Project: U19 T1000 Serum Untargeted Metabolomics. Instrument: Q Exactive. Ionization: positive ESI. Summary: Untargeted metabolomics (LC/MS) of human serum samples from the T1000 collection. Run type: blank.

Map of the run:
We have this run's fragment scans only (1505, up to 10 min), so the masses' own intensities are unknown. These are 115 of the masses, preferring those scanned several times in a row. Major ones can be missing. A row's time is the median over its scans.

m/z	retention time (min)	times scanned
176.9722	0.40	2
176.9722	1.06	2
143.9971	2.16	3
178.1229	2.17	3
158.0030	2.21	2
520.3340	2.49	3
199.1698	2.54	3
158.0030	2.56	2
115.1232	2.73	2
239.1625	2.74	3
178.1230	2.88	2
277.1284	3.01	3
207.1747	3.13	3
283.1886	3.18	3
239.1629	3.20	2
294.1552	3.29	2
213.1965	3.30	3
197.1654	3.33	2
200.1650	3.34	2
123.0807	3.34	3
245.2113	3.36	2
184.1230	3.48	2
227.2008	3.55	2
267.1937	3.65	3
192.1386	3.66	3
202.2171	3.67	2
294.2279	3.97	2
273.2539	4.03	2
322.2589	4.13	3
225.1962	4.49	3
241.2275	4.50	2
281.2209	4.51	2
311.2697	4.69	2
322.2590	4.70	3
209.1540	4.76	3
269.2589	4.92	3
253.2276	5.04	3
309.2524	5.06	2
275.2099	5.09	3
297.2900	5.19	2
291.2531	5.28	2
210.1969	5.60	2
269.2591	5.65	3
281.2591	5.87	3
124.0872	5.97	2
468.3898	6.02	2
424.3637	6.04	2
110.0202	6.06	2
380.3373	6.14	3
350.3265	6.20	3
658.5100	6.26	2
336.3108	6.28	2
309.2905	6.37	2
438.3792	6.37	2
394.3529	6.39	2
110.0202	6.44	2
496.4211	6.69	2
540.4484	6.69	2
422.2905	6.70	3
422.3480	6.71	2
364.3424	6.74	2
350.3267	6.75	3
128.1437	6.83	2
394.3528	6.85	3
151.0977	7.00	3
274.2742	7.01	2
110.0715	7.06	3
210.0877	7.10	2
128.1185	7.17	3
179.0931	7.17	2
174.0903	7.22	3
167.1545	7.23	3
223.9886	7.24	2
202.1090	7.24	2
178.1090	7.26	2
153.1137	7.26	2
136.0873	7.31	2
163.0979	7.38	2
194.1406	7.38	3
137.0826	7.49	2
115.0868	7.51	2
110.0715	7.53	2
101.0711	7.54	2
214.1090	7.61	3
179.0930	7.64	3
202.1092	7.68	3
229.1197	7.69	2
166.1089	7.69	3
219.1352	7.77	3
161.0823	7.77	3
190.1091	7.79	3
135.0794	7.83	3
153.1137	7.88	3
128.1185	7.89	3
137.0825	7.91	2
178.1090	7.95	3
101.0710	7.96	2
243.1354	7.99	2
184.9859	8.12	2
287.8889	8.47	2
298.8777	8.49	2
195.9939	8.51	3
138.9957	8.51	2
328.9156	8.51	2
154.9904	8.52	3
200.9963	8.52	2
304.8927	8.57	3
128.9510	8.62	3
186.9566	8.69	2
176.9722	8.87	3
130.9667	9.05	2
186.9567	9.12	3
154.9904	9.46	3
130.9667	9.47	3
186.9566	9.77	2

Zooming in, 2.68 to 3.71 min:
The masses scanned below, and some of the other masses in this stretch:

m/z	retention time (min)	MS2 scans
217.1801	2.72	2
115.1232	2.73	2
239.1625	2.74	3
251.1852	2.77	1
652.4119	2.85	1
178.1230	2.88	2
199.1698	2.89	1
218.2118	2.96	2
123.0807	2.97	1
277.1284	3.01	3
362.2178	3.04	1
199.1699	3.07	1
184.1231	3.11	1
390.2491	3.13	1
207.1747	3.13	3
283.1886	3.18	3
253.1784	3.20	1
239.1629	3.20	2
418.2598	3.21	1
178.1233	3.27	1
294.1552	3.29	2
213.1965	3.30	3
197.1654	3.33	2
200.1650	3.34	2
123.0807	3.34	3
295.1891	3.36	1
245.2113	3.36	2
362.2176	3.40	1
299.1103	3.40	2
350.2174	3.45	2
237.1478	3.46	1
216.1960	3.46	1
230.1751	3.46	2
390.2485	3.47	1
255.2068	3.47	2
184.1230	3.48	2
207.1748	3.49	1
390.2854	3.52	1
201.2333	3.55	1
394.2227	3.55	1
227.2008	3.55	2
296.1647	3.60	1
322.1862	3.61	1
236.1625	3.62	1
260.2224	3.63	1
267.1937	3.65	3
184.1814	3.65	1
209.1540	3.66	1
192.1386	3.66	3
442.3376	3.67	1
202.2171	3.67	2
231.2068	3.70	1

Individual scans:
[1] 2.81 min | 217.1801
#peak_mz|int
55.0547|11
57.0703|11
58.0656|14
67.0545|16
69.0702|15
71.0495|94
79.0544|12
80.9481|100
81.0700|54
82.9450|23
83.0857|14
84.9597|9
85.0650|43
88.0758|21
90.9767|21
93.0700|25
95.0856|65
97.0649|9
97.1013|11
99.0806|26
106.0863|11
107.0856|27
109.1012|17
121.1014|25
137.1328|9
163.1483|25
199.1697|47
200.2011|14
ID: Likely formula C12H24O3 ([M+H]+, ion C12H25O3+). (p = 0.95)

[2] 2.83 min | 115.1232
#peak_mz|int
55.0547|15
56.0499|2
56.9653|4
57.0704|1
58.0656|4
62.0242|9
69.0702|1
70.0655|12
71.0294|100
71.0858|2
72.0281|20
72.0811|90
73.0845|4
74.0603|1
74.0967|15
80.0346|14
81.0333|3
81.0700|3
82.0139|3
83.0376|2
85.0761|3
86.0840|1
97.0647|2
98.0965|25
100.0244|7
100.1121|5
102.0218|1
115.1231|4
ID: Best ion formula, uncertain: C6H15N2+. The call may need more than this one scan. (p = 0.84)

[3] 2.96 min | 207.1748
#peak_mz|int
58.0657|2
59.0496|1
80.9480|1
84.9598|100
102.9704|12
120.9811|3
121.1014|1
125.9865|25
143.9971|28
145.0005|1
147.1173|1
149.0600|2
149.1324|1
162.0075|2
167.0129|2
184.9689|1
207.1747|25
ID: Best ion formula, uncertain: C14H23O+. The call may need more than this one scan. Much of the strong signal is not assigned to this ion.

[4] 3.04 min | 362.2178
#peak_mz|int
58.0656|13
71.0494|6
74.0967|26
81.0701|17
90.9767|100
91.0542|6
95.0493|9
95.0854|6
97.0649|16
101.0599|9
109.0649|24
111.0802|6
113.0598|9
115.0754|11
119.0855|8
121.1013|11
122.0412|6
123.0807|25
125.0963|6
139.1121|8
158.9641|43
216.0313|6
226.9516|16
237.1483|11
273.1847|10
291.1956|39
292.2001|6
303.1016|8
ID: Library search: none. No confident formula. Low-mass fragments fit 123.0807 C8H11O+, 109.0649 C7H9O+, 97.0649 C6H9O+, 81.0701 C6H9+, 74.0967 C4H12N+.

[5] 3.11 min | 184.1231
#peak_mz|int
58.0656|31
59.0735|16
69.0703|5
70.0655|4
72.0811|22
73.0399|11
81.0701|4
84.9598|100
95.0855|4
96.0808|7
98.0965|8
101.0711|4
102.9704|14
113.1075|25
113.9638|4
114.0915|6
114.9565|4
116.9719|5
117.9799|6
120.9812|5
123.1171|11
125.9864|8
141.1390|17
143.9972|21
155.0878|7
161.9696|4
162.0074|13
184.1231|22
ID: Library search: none. No confident formula. Low-mass fragments fit 123.1171 C9H15+.

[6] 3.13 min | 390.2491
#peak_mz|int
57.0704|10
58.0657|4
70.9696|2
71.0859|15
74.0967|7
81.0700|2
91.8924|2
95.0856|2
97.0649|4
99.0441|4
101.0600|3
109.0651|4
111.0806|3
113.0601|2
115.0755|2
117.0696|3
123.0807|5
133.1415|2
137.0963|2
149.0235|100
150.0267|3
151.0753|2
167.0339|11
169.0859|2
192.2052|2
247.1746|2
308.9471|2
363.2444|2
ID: Best ion formula, uncertain: C19H36NO7+. The call may need more than this one scan. (p = 0.69)

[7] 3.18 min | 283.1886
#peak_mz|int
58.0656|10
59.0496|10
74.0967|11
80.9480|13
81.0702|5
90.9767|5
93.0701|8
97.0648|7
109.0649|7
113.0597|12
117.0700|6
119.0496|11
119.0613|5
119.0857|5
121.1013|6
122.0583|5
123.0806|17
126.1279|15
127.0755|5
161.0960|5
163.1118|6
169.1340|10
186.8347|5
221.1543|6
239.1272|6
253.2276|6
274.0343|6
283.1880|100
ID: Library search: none. No confident formula. Low-mass fragments fit 126.1279 C8H16N+, 123.0806 C8H11O+, 113.0597 C6H9O2+, 74.0967 C4H12N+, 59.0496 C3H7O+.

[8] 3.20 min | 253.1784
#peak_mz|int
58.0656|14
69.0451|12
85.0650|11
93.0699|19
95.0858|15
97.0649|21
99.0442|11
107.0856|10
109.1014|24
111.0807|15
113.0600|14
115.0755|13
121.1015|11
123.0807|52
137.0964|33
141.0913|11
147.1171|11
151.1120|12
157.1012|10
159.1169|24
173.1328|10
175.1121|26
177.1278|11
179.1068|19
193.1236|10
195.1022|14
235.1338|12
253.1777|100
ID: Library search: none. No confident formula. Low-mass fragments fit 137.0964 C9H13O+, 123.0807 C8H11O+, 109.1014 C8H13+, 97.0649 C6H9O+, 93.0699 C7H9+.

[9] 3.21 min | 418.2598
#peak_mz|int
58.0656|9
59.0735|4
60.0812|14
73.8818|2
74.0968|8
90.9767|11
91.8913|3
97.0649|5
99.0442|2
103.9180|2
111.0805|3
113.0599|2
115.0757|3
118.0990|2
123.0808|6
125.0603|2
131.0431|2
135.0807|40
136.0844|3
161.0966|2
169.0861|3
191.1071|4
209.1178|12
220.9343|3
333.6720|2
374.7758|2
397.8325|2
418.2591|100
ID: Best ion formula, uncertain: C24H36NO5+. The call may need more than this one scan. (p = 0.66)

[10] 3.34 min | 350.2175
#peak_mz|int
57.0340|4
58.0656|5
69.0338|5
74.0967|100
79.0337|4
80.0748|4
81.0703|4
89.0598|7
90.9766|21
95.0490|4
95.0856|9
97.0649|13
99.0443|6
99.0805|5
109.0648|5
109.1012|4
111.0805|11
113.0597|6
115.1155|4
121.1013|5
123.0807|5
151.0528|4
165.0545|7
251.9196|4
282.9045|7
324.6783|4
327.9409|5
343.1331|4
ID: Best ion formula, uncertain: C16H32NO7+. (p = 0.81)

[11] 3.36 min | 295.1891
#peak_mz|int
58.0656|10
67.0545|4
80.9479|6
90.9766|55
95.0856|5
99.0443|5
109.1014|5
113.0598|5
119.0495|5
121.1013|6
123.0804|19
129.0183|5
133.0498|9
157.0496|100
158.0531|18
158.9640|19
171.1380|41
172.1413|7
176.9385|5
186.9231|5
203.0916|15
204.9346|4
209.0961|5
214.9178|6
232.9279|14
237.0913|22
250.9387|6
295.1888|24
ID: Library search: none. No confident formula. Low-mass fragments fit 171.1380 C10H19O2+, 157.0496 C7H9O4+, 133.0498 C5H9O4+, 123.0804 C8H11O+, 58.0656 C3H8N+.

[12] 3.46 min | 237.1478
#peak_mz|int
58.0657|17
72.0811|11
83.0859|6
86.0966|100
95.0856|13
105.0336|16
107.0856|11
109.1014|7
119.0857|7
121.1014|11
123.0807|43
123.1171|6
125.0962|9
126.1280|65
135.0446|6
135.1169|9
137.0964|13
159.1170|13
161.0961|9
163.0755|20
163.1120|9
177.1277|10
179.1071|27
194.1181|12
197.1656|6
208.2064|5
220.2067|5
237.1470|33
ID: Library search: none. No confident formula. Precursor loses C2H4O2 to 177.1277. Low-mass fragments fit 159.1170 C12H15+, 137.0964 C9H13O+, 126.1280 C8H16N+, 123.0807 C8H11O+, 86.0966 C5H12N+. Possible markers: 86.0966 (leucine or isoleucine immonium).

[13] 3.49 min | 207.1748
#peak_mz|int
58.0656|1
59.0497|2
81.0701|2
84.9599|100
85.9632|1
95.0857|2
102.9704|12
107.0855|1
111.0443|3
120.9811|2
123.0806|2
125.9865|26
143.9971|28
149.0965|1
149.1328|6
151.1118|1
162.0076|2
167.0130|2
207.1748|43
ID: Best ion formula, uncertain: C14H23O+. The call may need more than this one scan. Much of the strong signal is not assigned to this ion.

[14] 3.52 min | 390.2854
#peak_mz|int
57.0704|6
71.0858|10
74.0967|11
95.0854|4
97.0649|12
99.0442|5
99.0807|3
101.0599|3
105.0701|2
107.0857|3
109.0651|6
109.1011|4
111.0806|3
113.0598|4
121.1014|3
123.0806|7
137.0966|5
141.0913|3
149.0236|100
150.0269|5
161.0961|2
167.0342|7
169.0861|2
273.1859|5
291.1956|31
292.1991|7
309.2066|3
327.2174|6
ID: Best ion formula, uncertain: C20H40NO6+. The call may need more than this one scan. (p = 0.69)

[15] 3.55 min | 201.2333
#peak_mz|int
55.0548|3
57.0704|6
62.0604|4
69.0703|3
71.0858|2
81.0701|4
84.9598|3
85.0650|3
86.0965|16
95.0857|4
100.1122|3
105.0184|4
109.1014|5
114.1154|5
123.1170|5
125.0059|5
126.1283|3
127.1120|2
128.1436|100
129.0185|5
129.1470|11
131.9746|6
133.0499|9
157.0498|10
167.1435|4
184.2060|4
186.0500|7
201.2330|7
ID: Likely formula C12H28N2 ([M+H]+, ion C12H29N2+). (p = 0.83).
Chance of each structure for C12H28N2 [M+H]+:
N,N,N',N'-tetraethylbutane-1,4-diamine, CCN(CC)CCCCN(CC)CC (0.34)
something else (0.66)

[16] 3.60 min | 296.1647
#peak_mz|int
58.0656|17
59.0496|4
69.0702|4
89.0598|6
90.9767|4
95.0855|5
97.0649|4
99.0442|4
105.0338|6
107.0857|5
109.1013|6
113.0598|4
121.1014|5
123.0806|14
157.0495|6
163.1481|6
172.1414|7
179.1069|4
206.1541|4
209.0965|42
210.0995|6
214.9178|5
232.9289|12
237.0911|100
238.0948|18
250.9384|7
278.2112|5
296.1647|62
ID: Best ion formula, uncertain: C19H22NO2+. (p = 0.88)

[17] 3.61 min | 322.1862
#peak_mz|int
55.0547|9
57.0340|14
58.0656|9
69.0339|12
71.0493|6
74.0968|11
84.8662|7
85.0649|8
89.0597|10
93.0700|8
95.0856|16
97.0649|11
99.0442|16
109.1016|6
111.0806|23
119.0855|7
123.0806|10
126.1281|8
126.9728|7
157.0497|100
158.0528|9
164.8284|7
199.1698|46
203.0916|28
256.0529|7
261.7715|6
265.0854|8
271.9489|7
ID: Best ion formula, uncertain: C14H28NO7+. (p = 0.84)

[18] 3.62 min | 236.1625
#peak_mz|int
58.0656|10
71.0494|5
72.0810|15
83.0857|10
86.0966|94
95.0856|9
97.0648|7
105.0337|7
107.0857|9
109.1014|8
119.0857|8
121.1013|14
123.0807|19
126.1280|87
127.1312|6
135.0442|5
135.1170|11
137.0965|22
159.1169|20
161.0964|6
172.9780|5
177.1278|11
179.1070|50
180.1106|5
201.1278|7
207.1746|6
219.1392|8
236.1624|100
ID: Best ion formula, uncertain: C12H23NNaO2+. This ion alone may not settle the call. (p = 0.76)

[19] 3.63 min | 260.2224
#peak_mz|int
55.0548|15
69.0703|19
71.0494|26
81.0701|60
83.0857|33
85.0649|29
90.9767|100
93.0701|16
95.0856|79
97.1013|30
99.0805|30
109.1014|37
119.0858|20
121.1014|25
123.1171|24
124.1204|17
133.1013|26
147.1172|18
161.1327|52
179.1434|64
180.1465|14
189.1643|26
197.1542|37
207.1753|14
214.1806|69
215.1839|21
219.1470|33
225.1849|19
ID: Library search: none. No confident formula. Precursor loses H2O + NH3 to 225.1849, C2H6O to 214.1806. Low-mass fragments fit 99.0805 C6H11O+, 97.1013 C7H13+, 85.0649 C5H9O+, 83.0857 C6H11+, 71.0494 C4H7O+.

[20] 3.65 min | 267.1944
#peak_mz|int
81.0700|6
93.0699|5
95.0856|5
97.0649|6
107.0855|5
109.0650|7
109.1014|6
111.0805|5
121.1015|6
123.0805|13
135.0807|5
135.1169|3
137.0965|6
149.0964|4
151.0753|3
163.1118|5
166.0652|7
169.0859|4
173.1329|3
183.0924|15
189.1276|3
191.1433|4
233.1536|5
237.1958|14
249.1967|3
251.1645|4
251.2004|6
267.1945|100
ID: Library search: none. No confident formula. Low-mass fragments fit 137.0965 C9H13O+, 123.0805 C8H11O+, 121.1015 C9H13+, 109.1014 C8H13+, 109.0650 C7H9O+.

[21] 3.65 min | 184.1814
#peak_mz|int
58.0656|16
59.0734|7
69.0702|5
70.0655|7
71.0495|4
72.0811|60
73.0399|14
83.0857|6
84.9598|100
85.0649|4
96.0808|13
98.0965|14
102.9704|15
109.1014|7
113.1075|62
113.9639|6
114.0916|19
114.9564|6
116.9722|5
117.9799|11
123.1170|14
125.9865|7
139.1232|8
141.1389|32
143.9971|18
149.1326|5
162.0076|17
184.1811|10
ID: Best ion formula, uncertain: C10H22N3+. This ion alone may not settle the call. (p = 0.68)

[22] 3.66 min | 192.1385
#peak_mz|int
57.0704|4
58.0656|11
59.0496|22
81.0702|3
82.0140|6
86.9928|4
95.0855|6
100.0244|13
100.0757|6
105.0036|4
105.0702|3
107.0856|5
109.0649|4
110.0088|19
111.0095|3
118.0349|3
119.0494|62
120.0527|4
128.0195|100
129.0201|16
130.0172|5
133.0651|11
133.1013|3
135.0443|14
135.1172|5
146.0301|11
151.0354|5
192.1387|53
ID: Best ion formula, uncertain: C12H18NO+.

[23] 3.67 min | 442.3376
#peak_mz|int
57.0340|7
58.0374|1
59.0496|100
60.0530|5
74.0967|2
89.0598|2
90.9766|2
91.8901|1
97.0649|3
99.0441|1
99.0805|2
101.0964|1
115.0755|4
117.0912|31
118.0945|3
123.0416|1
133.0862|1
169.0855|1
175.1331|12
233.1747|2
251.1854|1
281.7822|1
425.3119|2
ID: Likely PPG (7), CC(O)COC(C)COC(C)COC(C)COC(C)COC(C)COC(C)CO (C21H44O8, [M+NH4]+). (p = 0.85). Likely class: Organooxygen compounds.
Chance of each structure for C21H44O8 [M+NH4]+:
PPG (7), CC(O)COC(C)COC(C)COC(C)COC(C)COC(C)COC(C)CO (0.85)
CC(O)COCC(C)OCC(C)OCC(C)OCC(C)OCC(C)OCC(C)O (0.03)
something else (0.12)

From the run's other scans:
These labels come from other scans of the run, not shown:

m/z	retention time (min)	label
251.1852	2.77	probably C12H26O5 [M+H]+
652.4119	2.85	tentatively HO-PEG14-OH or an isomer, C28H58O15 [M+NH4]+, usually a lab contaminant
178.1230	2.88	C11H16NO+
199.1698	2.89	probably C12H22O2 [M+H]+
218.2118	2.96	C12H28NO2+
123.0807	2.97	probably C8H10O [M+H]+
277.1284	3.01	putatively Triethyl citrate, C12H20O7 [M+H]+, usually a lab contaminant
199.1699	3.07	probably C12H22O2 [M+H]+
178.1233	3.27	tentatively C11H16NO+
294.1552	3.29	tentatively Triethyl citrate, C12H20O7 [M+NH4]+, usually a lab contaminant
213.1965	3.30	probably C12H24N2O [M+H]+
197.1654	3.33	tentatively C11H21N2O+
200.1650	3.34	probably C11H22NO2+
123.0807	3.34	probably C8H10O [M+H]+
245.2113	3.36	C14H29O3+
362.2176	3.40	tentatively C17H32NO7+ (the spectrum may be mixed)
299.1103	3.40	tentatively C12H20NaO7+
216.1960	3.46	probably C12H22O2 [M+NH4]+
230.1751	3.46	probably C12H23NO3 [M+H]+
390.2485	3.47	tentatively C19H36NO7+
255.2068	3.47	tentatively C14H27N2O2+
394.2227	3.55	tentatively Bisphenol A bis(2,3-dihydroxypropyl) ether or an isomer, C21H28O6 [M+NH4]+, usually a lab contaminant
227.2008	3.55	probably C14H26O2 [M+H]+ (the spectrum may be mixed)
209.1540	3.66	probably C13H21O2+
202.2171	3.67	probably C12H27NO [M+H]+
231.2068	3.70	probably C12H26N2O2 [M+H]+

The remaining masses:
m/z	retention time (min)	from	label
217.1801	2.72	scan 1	probably C12H24O3 [M+H]+
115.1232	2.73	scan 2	tentatively C6H15N2+
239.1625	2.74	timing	probably [M+Na]+ of the molecule that gives 217.1801 (C12H24O3)
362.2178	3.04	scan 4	unknown
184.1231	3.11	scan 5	unknown
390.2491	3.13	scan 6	tentatively C19H36NO7+
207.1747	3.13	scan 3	tentatively C14H23O+ (the spectrum may be mixed)
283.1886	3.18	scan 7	unknown
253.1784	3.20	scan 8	unknown
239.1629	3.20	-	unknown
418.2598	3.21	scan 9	tentatively C24H36NO5+
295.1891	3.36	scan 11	unknown
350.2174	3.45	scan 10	tentatively C16H32NO7+
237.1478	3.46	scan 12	unknown
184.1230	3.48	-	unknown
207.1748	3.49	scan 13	tentatively C14H23O+ (the spectrum may be mixed)
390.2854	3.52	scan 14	tentatively C20H40NO6+
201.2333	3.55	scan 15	probably C12H28N2 [M+H]+
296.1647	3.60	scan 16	tentatively C19H22NO2+
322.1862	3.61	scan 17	tentatively C14H28NO7+
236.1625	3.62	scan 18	tentatively C12H23NNaO2+
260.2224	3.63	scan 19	unknown
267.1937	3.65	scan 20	unknown
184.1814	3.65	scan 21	tentatively C10H22N3+
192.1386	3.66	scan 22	tentatively C12H18NO+
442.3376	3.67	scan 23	likely PPG (7), C21H44O8 [M+NH4]+, usually a lab contaminant

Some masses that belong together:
- At 2.72 min, 2 masses probably come from one molecule, C12H24O3: 217.1801 [M+H]+ and 239.1625 [M+Na]+.